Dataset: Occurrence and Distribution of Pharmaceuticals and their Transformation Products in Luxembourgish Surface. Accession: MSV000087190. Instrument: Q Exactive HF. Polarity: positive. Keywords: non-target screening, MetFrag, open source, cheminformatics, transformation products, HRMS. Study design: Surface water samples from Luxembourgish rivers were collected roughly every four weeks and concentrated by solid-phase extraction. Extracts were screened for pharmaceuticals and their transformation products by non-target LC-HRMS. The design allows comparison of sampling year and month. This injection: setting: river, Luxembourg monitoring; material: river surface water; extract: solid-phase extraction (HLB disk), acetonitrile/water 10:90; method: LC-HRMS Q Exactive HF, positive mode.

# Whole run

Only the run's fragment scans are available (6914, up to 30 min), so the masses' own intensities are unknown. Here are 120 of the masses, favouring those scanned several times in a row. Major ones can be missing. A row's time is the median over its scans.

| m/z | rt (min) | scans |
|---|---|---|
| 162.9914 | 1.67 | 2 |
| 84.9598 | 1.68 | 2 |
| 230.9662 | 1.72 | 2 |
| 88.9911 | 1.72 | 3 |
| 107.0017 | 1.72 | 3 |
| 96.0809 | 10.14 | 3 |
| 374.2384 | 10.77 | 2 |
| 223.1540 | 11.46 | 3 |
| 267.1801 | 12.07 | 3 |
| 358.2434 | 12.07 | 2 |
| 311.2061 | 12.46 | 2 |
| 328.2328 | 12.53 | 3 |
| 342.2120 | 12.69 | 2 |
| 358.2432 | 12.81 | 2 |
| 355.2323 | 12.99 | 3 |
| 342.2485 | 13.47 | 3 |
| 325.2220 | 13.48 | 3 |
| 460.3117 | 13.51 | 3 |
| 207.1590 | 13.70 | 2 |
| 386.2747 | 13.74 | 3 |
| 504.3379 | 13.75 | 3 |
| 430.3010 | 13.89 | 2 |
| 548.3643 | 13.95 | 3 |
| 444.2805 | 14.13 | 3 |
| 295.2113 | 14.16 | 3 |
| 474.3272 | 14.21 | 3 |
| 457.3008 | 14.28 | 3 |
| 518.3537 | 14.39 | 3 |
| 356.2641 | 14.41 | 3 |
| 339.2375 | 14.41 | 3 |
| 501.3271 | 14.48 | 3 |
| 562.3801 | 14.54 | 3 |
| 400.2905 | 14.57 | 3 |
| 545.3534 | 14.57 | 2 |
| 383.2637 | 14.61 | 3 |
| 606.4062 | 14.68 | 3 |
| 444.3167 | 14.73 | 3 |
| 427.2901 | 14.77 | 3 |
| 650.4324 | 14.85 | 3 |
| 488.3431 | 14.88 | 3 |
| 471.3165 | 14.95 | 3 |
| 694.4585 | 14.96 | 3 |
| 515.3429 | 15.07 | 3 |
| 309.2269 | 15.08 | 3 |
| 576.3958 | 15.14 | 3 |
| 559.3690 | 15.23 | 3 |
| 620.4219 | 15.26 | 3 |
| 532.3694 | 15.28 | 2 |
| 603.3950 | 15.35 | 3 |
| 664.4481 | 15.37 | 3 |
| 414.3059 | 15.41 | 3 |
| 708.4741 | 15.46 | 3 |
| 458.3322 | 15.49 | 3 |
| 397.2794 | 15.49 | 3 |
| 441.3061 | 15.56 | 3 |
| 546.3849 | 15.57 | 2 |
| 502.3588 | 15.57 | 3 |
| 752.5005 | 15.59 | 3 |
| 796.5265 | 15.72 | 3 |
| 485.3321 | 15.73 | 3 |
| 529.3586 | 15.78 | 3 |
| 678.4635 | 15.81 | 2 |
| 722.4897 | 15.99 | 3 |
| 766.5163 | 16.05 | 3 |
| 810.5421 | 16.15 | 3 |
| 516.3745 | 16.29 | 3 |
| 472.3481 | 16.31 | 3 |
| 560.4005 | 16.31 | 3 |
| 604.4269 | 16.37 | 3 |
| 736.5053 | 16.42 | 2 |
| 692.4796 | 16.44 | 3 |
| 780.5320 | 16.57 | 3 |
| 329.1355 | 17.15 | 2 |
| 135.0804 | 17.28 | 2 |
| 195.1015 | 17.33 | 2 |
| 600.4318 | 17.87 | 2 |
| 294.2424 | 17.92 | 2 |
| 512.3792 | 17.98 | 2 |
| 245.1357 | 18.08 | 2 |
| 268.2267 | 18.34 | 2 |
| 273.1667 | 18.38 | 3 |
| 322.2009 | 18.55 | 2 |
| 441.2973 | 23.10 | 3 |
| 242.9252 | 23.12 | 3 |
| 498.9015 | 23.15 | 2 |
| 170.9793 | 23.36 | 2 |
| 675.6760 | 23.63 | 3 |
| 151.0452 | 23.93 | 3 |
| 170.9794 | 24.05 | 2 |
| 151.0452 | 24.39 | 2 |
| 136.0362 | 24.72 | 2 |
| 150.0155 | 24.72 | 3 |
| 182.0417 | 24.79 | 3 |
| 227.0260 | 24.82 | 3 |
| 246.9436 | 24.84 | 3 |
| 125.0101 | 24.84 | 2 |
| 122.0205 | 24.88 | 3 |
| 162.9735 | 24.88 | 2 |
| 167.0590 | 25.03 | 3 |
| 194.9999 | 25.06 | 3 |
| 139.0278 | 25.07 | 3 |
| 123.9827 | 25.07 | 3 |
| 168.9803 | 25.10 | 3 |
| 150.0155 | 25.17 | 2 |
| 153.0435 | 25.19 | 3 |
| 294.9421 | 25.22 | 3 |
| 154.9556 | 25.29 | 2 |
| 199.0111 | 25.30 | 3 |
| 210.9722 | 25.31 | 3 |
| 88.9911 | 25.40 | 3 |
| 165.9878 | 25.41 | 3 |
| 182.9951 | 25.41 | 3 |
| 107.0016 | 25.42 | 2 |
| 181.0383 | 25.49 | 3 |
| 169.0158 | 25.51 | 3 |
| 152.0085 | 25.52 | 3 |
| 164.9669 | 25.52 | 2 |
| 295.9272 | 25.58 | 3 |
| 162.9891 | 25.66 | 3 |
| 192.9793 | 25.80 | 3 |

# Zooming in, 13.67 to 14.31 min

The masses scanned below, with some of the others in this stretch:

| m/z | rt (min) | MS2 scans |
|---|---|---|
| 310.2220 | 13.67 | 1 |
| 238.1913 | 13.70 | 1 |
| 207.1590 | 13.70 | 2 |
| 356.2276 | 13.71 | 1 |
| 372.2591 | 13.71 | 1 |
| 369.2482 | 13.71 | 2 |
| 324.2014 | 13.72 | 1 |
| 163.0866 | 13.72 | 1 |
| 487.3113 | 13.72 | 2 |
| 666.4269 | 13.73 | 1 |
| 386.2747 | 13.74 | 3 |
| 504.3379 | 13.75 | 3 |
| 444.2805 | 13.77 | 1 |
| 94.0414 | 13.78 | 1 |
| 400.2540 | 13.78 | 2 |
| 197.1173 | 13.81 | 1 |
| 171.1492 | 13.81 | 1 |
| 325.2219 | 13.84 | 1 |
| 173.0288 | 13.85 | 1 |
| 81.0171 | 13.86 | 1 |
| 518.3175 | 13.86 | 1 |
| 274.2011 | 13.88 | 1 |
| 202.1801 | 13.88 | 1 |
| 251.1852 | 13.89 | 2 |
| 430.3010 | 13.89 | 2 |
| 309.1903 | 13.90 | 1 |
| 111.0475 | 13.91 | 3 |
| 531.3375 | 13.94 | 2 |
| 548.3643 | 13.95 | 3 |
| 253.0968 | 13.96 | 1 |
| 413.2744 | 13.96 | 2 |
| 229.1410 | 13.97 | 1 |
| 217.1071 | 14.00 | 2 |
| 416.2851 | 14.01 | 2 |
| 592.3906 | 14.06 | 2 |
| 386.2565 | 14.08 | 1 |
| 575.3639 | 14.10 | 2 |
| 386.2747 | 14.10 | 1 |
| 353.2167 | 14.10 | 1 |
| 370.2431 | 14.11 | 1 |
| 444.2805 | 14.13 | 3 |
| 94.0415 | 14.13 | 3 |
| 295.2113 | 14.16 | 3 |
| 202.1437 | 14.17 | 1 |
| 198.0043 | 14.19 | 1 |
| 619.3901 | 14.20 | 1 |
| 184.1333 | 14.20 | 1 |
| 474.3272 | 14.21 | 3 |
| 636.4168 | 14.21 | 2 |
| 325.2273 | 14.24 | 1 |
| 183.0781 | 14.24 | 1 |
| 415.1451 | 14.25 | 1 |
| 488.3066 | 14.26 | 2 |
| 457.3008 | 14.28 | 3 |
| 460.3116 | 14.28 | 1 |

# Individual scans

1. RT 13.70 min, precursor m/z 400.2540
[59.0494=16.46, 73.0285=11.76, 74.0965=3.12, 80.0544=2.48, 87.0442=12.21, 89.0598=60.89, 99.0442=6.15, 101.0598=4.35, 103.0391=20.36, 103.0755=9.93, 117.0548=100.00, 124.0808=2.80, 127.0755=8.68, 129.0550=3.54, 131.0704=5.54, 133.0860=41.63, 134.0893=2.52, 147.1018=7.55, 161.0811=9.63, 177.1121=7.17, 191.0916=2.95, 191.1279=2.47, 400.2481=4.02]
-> Likely formula C17H34O9 ([M+NH4]+, ion C17H38NO9+). Likely class: Carboxylic acids and derivatives.
Annotated peaks: m/z 59.0494 C3H7O+; m/z 73.0285 C3H5O2+; m/z 87.0442 C4H7O2+; m/z 89.0598 C4H9O2+; m/z 99.0442 C5H7O2+; m/z 101.0598 C5H9O2+; m/z 103.0391 C4H7O3+; m/z 103.0755 C5H11O2+; m/z 117.0548 C5H9O3+; m/z 127.0755 C7H11O2+; m/z 131.0704 C6H11O3+; m/z 133.0860 C6H13O3+; m/z 147.1018 C7H15O3+; m/z 161.0811 C7H13O4+; m/z 177.1121 C8H17O4+
Ranked candidates for C17H34O9 [M+NH4]+: CCOCCOCCOCCOCCOCCOCCOCC(=O)OC, p=50%; CCOC(=O)CCOCCOCCOCCOCCOCCOCCO, p=14%; none of these, p=36%

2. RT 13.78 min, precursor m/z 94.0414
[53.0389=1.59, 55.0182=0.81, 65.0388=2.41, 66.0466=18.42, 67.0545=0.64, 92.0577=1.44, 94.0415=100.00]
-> Precursor loses CO to 66.0466. Small ions: 65.0388 C5H5+, 53.0389 C4H5+. No confident formula. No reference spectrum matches.

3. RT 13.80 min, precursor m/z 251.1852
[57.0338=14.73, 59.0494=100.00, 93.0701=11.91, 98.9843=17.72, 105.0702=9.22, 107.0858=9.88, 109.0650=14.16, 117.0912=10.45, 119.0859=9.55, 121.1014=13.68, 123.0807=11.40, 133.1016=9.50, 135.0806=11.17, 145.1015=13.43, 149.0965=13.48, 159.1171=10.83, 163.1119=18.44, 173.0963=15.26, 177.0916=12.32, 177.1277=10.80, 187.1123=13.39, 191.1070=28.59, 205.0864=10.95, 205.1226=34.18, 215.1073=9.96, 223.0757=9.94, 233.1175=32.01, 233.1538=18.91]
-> Likely formula C12H26O5 ([M+H]+, ion C12H27O5+). This scan alone may not settle the call.
Annotated peaks: m/z 57.0338 C3H5O+; m/z 59.0494 C3H7O+; m/z 93.0701 C7H9+; m/z 105.0702 C8H9+; m/z 107.0858 C8H11+; m/z 109.0650 C7H9O+; m/z 117.0912 C6H13O2+; m/z 119.0859 C9H11+; m/z 121.1014 C9H13+; m/z 123.0807 C8H11O+; m/z 133.1016 C10H13+; m/z 135.0806 C9H11O+; m/z 149.0965 C10H13O+; m/z 163.1119 C11H15O+
Ranked candidates for C12H26O5 [M+H]+: Tetrapropylene glycol, CC(O)COC(C)COC(C)COC(C)CO, p=35%; none of these, p=65%

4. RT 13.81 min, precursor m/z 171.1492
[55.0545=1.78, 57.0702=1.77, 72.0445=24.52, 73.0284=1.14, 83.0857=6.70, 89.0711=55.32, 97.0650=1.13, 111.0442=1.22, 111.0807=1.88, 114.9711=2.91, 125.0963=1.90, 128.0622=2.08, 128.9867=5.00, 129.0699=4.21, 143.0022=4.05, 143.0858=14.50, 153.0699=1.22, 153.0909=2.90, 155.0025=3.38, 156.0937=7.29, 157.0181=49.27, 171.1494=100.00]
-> [M+H]+ of C9H18N2O; best candidate, uncertain: 3-Cyclohexyl-1,1-dimethylurea, CN(C)C(=O)NC1CCCCC1.
Annotated peaks: m/z 72.0445 C3H6NO+; m/z 83.0857 C6H11+; m/z 89.0711 C3H9N2O+; m/z 171.1494 C9H19N2O+ (precursor)
Ranked candidates for C9H18N2O [M+H]+: 3-Cyclohexyl-1,1-dimethylurea, CN(C)C(=O)NC1CCCCC1, p=51%; none of these, p=49%

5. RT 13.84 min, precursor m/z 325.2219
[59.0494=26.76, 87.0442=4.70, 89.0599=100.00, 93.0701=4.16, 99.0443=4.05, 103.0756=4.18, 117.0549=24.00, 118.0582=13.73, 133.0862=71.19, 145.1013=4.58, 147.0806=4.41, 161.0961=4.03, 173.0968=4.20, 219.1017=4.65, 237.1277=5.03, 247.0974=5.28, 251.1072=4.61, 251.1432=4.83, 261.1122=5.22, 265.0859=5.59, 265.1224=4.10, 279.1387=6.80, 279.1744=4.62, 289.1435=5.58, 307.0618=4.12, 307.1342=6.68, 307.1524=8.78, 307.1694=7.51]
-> Likely formula C15H32O7 ([M+H]+, ion C15H33O7+). This scan alone may not settle the call.
Annotated peaks: m/z 59.0494 C3H7O+; m/z 87.0442 C4H7O2+; m/z 89.0599 C4H9O2+; m/z 93.0701 C7H9+; m/z 99.0443 C5H7O2+; m/z 103.0756 C5H11O2+; m/z 117.0549 C5H9O3+; m/z 133.0862 C6H13O3+; m/z 145.1013 C11H13+; m/z 147.0806 C10H11O+; m/z 161.0961 C11H13O+; m/z 173.0968 C12H13O+

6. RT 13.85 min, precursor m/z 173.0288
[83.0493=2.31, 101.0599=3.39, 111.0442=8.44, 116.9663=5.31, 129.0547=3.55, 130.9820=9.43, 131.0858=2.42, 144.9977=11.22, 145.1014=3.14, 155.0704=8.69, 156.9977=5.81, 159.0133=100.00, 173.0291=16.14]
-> Precursor loses C2H4 to 144.9977. Small ions: 111.0442 C6H7O2+. No confident formula. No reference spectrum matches.

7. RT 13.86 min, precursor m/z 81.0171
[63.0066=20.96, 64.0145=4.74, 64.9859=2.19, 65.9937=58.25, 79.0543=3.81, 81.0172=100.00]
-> Precursor loses H2O to 63.0066. No confident formula. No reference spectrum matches.

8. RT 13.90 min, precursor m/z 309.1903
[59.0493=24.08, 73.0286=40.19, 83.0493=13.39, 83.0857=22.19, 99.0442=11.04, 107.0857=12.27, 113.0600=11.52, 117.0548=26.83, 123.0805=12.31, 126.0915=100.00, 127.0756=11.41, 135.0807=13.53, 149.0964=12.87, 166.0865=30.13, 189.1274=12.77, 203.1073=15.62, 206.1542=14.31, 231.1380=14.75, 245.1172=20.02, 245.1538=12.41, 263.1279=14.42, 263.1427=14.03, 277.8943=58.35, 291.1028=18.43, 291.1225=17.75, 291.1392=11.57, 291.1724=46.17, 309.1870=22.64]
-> Small ions: 149.0964 C10H13O+, 135.0807 C9H11O+, 127.0756 C7H11O2+, 126.0915 C7H12NO+, 117.0548 C5H9O3+, 113.0600 C6H9O2+, 107.0857 C8H11+, 99.0442 C5H7O2+, 83.0857 C6H11+, 83.0493 C5H7O+, 73.0286 C3H5O2+, 59.0493 C3H7O+. No confident formula. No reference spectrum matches.

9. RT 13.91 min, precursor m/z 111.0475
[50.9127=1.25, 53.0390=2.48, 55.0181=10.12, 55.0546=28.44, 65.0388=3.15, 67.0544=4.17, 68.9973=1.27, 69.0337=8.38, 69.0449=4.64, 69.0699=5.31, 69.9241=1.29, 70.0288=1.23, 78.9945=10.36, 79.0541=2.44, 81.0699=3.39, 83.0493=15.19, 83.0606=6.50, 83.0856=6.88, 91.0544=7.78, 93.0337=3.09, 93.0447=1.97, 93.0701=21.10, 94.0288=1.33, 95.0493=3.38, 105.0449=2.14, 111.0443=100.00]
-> No confident formula. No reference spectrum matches.

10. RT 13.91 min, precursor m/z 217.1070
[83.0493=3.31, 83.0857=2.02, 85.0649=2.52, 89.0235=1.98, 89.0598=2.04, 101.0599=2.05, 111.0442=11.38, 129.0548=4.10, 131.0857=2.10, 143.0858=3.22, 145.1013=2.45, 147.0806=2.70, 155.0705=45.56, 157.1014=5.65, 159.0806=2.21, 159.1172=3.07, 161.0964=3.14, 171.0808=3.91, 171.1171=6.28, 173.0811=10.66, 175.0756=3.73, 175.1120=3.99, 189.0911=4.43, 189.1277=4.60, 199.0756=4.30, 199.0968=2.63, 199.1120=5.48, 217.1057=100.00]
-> Formula candidates: C10H17O5+ 0.74. The first would be C10H16O5 as [M+H]+. Assuming C10H17O5+: assigned ions: 199.0968 C10H15O4+, 173.0811 C8H13O4+, 155.0705 C8H11O3+, 129.0548 C6H9O3+, 111.0442 C6H7O2+, 101.0599 C5H9O2+, 89.0598 C4H9O2+, 89.0235 C3H5O3+, 85.0649 C5H9O+, 83.0857 C6H11+, 83.0493 C5H7O+. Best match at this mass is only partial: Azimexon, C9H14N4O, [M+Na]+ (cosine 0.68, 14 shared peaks).

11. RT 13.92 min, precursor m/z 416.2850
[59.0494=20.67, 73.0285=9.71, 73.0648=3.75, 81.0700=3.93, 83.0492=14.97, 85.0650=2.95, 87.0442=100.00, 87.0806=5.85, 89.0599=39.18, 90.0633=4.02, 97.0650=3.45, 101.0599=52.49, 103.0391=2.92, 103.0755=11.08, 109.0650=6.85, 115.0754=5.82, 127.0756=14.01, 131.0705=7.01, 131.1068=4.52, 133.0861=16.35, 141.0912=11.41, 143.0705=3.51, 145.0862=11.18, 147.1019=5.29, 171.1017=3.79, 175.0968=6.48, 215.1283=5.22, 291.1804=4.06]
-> Best ion formula, uncertain: C18H42NO9+.
Annotated peaks: m/z 59.0494 C3H7O+; m/z 73.0285 C3H5O2+; m/z 83.0492 C5H7O+; m/z 87.0442 C4H7O2+; m/z 87.0806 C5H11O+; m/z 89.0599 C4H9O2+; m/z 101.0599 C5H9O2+; m/z 103.0755 C5H11O2+; m/z 109.0650 C7H9O+; m/z 115.0754 C6H11O2+; m/z 127.0756 C7H11O2+; m/z 131.0705 C6H11O3+; m/z 131.1068 C7H15O2+; m/z 133.0861 C6H13O3+; m/z 141.0912 C8H13O2+; m/z 145.0862 C7H13O3+; m/z 147.1019 C7H15O3+; m/z 175.0968 C8H15O4+; m/z 215.1283 C11H19O4+
Ranked candidates for C18H38O9 [M+NH4]+: OCCOCCOCCOCCCOCCCOCCOCCOCCO, p=38%; none of these, p=62%

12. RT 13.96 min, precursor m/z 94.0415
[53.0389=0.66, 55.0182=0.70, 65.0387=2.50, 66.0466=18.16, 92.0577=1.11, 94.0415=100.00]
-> Precursor loses CO to 66.0466. Small ions: 65.0387 C5H5+. No confident formula. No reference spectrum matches.

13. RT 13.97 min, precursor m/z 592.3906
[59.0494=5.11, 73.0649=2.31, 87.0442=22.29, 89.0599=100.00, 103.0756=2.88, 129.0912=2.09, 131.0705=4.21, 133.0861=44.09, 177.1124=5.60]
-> Likely formula C26H54O13 ([M+NH4]+, ion C26H58NO13+). Likely class: Organooxygen compounds.
Annotated peaks: m/z 59.0494 C3H7O+; m/z 87.0442 C4H7O2+; m/z 89.0599 C4H9O2+; m/z 131.0705 C6H11O3+; m/z 133.0861 C6H13O3+; m/z 177.1124 C8H17O4+
Ranked candidates for C26H54O13 [M+NH4]+: CCOCCOCCOCCOCCOCCOCCOCCOCCOCCOCCOCCOCCO, p=43%; OCCOCCOCCOCCOCCOCCCCOCCOCCOCCOCCOCCOCCO, p=5%; none of these, p=52%

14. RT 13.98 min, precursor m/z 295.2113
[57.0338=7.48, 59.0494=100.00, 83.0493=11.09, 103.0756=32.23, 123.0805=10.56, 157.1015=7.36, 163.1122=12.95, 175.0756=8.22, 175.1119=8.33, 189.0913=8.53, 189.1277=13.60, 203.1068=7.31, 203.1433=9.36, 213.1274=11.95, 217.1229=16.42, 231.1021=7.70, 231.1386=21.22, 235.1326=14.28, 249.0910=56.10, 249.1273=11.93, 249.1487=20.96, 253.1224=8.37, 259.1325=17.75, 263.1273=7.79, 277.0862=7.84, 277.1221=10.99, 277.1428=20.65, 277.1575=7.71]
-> Likely formula C14H30O6 ([M+H]+, ion C14H31O6+).

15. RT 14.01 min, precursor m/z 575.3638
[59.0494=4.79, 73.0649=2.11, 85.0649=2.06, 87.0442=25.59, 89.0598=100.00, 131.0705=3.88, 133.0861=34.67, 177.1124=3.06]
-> Elutes with scan 13, and the two masses fit one molecule, C26H54O13, as [M+NH4]+ there and [M+H]+ here. Tentatively OCCOCCOCCOCCOCCOCCCCOCCOCCOCCOCCOCCOCCO or a related isomer (C26H54O13, [M+H]+). Likely class: Organooxygen compounds.
Annotated peaks: m/z 59.0494 C3H7O+; m/z 87.0442 C4H7O2+; m/z 89.0598 C4H9O2+; m/z 133.0861 C6H13O3+

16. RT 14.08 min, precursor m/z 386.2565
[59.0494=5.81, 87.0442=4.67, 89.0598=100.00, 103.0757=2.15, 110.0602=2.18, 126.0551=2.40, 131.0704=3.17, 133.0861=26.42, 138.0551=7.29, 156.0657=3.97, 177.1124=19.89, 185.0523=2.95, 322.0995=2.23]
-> Small ions: 138.0551 C7H8NO2+, 133.0861 C6H13O3+, 89.0598 C4H9O2+, 59.0494 C3H7O+. Commonly read as 133.0861 (polyethylene glycol unit), 89.0598 (polyethylene glycol unit), though other structures fit. No confident formula. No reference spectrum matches.

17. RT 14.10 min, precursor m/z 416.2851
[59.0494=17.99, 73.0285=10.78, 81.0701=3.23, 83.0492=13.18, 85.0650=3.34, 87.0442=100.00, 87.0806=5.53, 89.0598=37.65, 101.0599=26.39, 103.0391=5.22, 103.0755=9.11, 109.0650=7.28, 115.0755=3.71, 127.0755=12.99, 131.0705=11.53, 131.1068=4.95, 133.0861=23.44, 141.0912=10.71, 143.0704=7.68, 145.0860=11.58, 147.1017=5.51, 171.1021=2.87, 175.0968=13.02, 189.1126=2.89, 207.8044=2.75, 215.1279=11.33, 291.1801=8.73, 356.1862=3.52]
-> Likely formula C18H38O9 ([M+NH4]+, ion C18H42NO9+).
Annotated peaks: m/z 59.0494 C3H7O+; m/z 73.0285 C3H5O2+; m/z 83.0492 C5H7O+; m/z 87.0442 C4H7O2+; m/z 87.0806 C5H11O+; m/z 89.0598 C4H9O2+; m/z 101.0599 C5H9O2+; m/z 103.0391 C4H7O3+; m/z 103.0755 C5H11O2+; m/z 109.0650 C7H9O+; m/z 127.0755 C7H11O2+; m/z 131.0705 C6H11O3+; m/z 131.1068 C7H15O2+; m/z 133.0861 C6H13O3+; m/z 141.0912 C8H13O2+; m/z 143.0704 C7H11O3+; m/z 145.0860 C7H13O3+; m/z 147.1017 C7H15O3+; m/z 175.0968 C8H15O4+; m/z 215.1279 C11H19O4+
Ranked candidates for C18H38O9 [M+NH4]+: OCCOCCOCCOCCCOCCCOCCOCCOCCO, p=38%; none of these, p=62%

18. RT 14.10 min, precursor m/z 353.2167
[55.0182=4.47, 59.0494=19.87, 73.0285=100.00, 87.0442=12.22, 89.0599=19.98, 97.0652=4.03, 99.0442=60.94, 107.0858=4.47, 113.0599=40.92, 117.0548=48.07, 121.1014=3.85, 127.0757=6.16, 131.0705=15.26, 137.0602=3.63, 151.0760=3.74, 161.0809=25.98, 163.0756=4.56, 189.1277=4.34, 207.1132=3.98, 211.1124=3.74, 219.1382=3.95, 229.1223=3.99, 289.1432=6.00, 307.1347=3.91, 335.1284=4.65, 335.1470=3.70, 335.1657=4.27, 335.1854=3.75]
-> Best ion formula, uncertain: C16H33O8+.
Annotated peaks: m/z 55.0182 C3H3O+; m/z 59.0494 C3H7O+; m/z 73.0285 C3H5O2+; m/z 87.0442 C4H7O2+; m/z 89.0599 C4H9O2+; m/z 97.0652 C6H9O+; m/z 99.0442 C5H7O2+; m/z 107.0858 C8H11+; m/z 113.0599 C6H9O2+; m/z 117.0548 C5H9O3+; m/z 127.0757 C7H11O2+; m/z 131.0705 C6H11O3+; m/z 161.0809 C7H13O4+; m/z 163.0756 C10H11O2+; m/z 189.1277 C13H17O+
Ranked candidates for C16H32O8 [M+H]+: COC(=O)COCCOCCOCCOCCOCCOC(C)C, p=12%; CC(C)OCCOCCOCCOCCOCCOCCC(=O)O, p=4%; none of these, p=84%

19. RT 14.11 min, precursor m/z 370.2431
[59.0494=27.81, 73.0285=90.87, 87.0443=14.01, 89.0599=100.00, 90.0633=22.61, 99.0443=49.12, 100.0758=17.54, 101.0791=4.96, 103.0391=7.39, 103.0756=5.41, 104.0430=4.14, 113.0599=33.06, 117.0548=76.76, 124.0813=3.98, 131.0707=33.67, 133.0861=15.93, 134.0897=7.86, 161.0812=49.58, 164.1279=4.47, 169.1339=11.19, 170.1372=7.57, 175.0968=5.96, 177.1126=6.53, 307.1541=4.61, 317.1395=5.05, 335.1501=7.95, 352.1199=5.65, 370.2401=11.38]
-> Likely formula C16H32O8 ([M+NH4]+, ion C16H36NO8+).
Annotated peaks: m/z 59.0494 C3H7O+; m/z 73.0285 C3H5O2+; m/z 87.0443 C4H7O2+; m/z 89.0599 C4H9O2+; m/z 99.0443 C5H7O2+; m/z 103.0391 C4H7O3+; m/z 103.0756 C5H11O2+; m/z 113.0599 C6H9O2+; m/z 117.0548 C5H9O3+; m/z 131.0707 C6H11O3+; m/z 133.0861 C6H13O3+; m/z 161.0812 C7H13O4+; m/z 164.1279 C7H18NO3+; m/z 175.0968 C8H15O4+; m/z 177.1126 C8H17O4+; m/z 370.2401 C16H36NO8+ (precursor)

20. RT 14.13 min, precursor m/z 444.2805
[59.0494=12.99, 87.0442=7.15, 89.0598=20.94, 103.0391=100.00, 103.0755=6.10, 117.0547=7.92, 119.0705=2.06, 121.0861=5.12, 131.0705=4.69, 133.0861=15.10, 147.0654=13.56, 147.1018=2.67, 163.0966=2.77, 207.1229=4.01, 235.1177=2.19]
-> Likely formula C19H38O10 ([M+NH4]+, ion C19H42NO10+). Likely class: Carboxylic acids and derivatives.
Annotated peaks: m/z 59.0494 C3H7O+; m/z 87.0442 C4H7O2+; m/z 89.0598 C4H9O2+; m/z 103.0391 C4H7O3+; m/z 103.0755 C5H11O2+; m/z 117.0547 C5H9O3+; m/z 121.0861 C5H13O3+; m/z 131.0705 C6H11O3+; m/z 133.0861 C6H13O3+; m/z 147.0654 C6H11O4+; m/z 207.1229 C9H19O5+
Ranked candidates for C19H38O10 [M+NH4]+: CCOC(=O)COCCOCCOCCOCCOCCOCCOCCOC, p=27%; CCOCCOCCOCCOCCOCCOCCOCCOCC(=O)OC, p=4%; none of these, p=69%

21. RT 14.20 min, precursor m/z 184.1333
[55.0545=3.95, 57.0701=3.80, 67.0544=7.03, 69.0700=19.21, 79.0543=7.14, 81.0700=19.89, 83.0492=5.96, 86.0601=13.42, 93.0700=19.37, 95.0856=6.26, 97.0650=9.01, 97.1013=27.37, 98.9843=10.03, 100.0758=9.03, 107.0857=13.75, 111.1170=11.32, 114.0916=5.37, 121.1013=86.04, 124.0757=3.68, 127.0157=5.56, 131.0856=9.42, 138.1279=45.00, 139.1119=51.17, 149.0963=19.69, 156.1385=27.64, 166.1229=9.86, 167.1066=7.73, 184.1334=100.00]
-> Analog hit: Sebacic acid | O=C(O)CCCCCCCCC(=O)O | [M+H-H2O]+ | delta -0.9840 | +HN -O. That gives C10H18NO2+. Treat the relationship as a lead only.
Annotated peaks: m/z 67.0544 C5H7+; m/z 69.0700 C5H9+; m/z 79.0543 C6H7+; m/z 81.0700 C6H9+; m/z 83.0492 C5H7O+; m/z 93.0700 C7H9+; m/z 95.0856 C7H11+; m/z 97.0650 C6H9O+; m/z 97.1013 C7H13+; m/z 107.0857 C8H11+; m/z 111.1170 C8H15+; m/z 121.1013 C9H13+; m/z 131.0856 C10H11+; m/z 138.1279 C9H16N+; m/z 139.1119 C9H15O+; m/z 149.0963 C10H13O+; m/z 156.1385 C9H18NO+; m/z 166.1229 C10H16NO+; m/z 167.1066 C10H15O2+; m/z 184.1334 C10H18NO2+ (precursor)

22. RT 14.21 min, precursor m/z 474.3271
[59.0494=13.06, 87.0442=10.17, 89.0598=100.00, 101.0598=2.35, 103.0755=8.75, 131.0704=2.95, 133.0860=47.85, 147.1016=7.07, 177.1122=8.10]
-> Likely formula C21H44O10 ([M+NH4]+, ion C21H48NO10+). Likely class: Organooxygen compounds.
Annotated peaks: m/z 59.0494 C3H7O+; m/z 87.0442 C4H7O2+; m/z 89.0598 C4H9O2+; m/z 103.0755 C5H11O2+; m/z 133.0860 C6H13O3+; m/z 147.1016 C7H15O3+; m/z 177.1122 C8H17O4+
Ranked candidates for C21H44O10 [M+NH4]+: CCOCCOCCOCCOCCOCCOCCOCCOCCOCCOC, p=12%; none of these, p=88%

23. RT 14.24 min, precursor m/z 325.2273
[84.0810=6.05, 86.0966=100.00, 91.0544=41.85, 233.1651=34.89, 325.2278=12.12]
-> Putatively Denatonium (C21H29N2O, [M]+): CC[N+](CC)(CC(=O)Nc1c(C)cccc1C)Cc1ccccc1.
Annotated peaks: m/z 84.0810 C5H10N+; m/z 86.0966 C5H12N+; m/z 91.0544 C7H7+ benzyl/tropylium; m/z 233.1651 C14H21N2O+; m/z 325.2278 C21H29N2O+ (precursor)

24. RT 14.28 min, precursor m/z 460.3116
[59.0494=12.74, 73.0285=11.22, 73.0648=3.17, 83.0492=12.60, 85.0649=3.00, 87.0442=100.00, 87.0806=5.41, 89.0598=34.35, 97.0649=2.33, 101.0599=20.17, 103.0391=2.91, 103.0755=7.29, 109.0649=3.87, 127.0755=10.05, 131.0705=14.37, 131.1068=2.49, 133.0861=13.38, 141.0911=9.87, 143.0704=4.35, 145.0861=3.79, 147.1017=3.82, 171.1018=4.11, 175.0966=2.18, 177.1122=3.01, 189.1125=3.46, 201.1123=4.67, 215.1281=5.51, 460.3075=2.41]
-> Tentatively OCCOCCOCCOCCOCCCCOCCOCCOCCOCCO or a related isomer (C20H42O10, [M+NH4]+).
Annotated peaks: m/z 59.0494 C3H7O+; m/z 73.0285 C3H5O2+; m/z 83.0492 C5H7O+; m/z 87.0442 C4H7O2+; m/z 87.0806 C5H11O+; m/z 89.0598 C4H9O2+; m/z 101.0599 C5H9O2+; m/z 103.0755 C5H11O2+; m/z 127.0755 C7H11O2+; m/z 131.0705 C6H11O3+; m/z 133.0861 C6H13O3+; m/z 141.0911 C8H13O2+; m/z 143.0704 C7H11O3+; m/z 171.1018 C9H15O3+; m/z 201.1123 C10H17O4+; m/z 215.1281 C11H19O4+; m/z 460.3075 C20H46NO10+ (precursor)

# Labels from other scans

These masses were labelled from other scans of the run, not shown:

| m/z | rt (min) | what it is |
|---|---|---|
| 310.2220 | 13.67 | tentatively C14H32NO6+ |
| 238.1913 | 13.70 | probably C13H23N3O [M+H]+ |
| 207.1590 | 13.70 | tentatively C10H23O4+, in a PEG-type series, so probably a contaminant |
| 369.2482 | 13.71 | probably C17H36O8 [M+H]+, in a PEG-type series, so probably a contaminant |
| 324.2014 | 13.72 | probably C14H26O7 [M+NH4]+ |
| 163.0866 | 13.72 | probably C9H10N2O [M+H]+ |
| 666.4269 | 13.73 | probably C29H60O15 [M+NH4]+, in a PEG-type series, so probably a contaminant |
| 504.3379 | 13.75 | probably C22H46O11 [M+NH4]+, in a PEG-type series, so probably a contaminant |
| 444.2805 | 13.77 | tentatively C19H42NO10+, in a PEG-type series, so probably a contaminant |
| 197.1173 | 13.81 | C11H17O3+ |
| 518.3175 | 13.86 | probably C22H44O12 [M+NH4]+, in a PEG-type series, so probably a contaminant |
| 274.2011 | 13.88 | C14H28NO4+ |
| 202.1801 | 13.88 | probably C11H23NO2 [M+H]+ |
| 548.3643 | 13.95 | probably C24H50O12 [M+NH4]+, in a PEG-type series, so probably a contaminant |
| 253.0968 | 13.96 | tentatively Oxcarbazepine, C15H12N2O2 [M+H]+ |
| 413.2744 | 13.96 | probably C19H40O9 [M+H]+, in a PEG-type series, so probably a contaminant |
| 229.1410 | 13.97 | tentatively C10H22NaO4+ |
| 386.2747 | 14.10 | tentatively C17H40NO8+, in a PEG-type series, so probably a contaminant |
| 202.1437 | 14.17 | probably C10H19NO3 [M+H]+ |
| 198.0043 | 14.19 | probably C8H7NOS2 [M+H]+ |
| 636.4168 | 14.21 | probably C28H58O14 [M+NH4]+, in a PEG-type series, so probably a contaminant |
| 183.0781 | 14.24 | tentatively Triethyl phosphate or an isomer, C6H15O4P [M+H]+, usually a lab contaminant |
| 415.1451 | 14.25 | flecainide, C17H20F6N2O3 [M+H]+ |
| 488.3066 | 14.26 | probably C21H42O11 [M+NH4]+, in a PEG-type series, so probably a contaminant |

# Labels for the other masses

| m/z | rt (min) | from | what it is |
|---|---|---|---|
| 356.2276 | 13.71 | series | likely a PEG-type polymer or detergent, one of a series with steps of C2H4O |
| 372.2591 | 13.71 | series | likely a PEG-type polymer or detergent, one of a series with steps of C2H4O |
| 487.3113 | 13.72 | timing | probably [M+H]+ of the molecule that gives 504.3379 (C22H46O11), in a PEG-type series, so probably a contaminant |
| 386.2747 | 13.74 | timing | probably [M+NH4]+ of the molecule that gives 369.2482 (C17H36O8), in a PEG-type series, so probably a contaminant |
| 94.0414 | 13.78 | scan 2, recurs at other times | unknown (perhaps background, or a peak's tail) |
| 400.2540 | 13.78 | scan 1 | probably C17H34O9 [M+NH4]+, in a PEG-type series, so probably a contaminant |
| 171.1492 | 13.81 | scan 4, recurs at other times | tentatively 3-Cyclohexyl-1,1-dimethylurea, C9H18N2O [M+H]+ (perhaps background, or a peak's tail) |
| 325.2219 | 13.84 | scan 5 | probably C15H32O7 [M+H]+, in a PEG-type series, so probably a contaminant |
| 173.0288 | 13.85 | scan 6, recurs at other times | unknown (perhaps background, or a peak's tail) |
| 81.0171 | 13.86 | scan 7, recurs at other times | unknown (perhaps background, or a peak's tail) |
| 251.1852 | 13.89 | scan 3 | probably C12H26O5 [M+H]+, in a PEG-type series, so probably a contaminant |
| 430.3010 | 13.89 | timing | probably [M+NH4]+ of the molecule that gives 413.2744 (C19H40O9), in a PEG-type series, so probably a contaminant |
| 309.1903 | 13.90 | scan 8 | unknown |
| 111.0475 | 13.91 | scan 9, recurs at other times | unknown (perhaps background, or a peak's tail) |
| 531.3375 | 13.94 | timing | probably [M+H]+ of the molecule that gives 548.3643 (C24H50O12), in a PEG-type series, so probably a contaminant |
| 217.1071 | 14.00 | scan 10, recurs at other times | unknown (perhaps background, or a peak's tail) |
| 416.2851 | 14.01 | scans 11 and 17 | probably C18H38O9 [M+NH4]+, in a PEG-type series, so probably a contaminant |
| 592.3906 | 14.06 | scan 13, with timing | probably [M+NH4]+ of the molecule that gives 575.3639 (tentatively OCCOCCOCCOCCOCCOCCCCOCCOCCOCCOCCOCCOCCO or an isomer), usually a lab contaminant |
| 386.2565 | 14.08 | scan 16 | unknown |
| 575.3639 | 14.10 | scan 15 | tentatively OCCOCCOCCOCCOCCOCCCCOCCOCCOCCOCCOCCOCCO or an isomer, C26H54O13 [M+H]+, usually a lab contaminant |
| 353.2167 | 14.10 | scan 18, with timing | probably [M+H]+ of the molecule that gives 370.2431 (C16H32O8), in a PEG-type series, so probably a contaminant |
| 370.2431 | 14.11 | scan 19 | probably C16H32O8 [M+NH4]+, in a PEG-type series, so probably a contaminant |
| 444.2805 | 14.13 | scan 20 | probably C19H38O10 [M+NH4]+, in a PEG-type series, so probably a contaminant |
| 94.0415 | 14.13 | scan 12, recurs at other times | unknown (perhaps background, or a peak's tail) |
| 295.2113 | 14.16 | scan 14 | probably C14H30O6 [M+H]+, in a PEG-type series, so probably a contaminant |
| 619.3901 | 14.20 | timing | probably [M+H]+ of the molecule that gives 636.4168 (C28H58O14), in a PEG-type series, so probably a contaminant |
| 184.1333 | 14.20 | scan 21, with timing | probably [M+H-H2O]+ of the molecule that gives 202.1437 (C10H19NO3) |
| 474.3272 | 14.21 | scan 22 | probably C21H44O10 [M+NH4]+, in a PEG-type series, so probably a contaminant |
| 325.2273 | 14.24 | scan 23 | putatively Denatonium, C21H29N2O [M]+, usually a lab contaminant |
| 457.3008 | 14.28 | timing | probably [M+H]+ of the molecule that gives 474.3272 (C21H44O10), in a PEG-type series, so probably a contaminant |
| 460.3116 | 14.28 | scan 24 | tentatively OCCOCCOCCOCCOCCCCOCCOCCOCCOCCO or an isomer, C20H42O10 [M+NH4]+, usually a lab contaminant |

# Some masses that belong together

- At 13.71 min, 2 masses probably come from one molecule, C17H36O8, in a PEG-type series, so probably a contaminant: 369.2482 [M+H]+ and 386.2747 [M+NH4]+.
- At 13.75 min, 2 masses probably come from one molecule, C22H46O11, in a PEG-type series, so probably a contaminant: 504.3379 [M+NH4]+ and 487.3113 [M+H]+.
- At 13.95 min, 2 masses probably come from one molecule, C24H50O12, in a PEG-type series, so probably a contaminant: 548.3643 [M+NH4]+ and 531.3375 [M+H]+.
- At 13.96 min, 2 masses probably come from one molecule, C19H40O9, in a PEG-type series, so probably a contaminant: 413.2744 [M+H]+ and 430.3010 [M+NH4]+.
- At 14.10 min, 2 masses probably come from one molecule, tentatively OCCOCCOCCOCCOCCOCCCCOCCOCCOCCOCCOCCOCCO or an isomer (C26H54O13), usually a lab contaminant: 575.3639 [M+H]+ and 592.3906 [M+NH4]+.
- At 14.11 min, 2 masses probably come from one molecule, C16H32O8, in a PEG-type series, so probably a contaminant: 370.2431 [M+NH4]+ and 353.2167 [M+H]+.
- At 14.17 min, 2 masses probably come from one molecule, C10H19NO3: 202.1437 [M+H]+ and 184.1333 [M+H-H2O]+.
- At 14.21 min, 2 masses probably come from one molecule, C21H44O10, in a PEG-type series, so probably a contaminant: 474.3272 [M+NH4]+ and 457.3008 [M+H]+.
- At 14.21 min, 2 masses probably come from one molecule, C28H58O14, in a PEG-type series, so probably a contaminant: 636.4168 [M+NH4]+ and 619.3901 [M+H]+.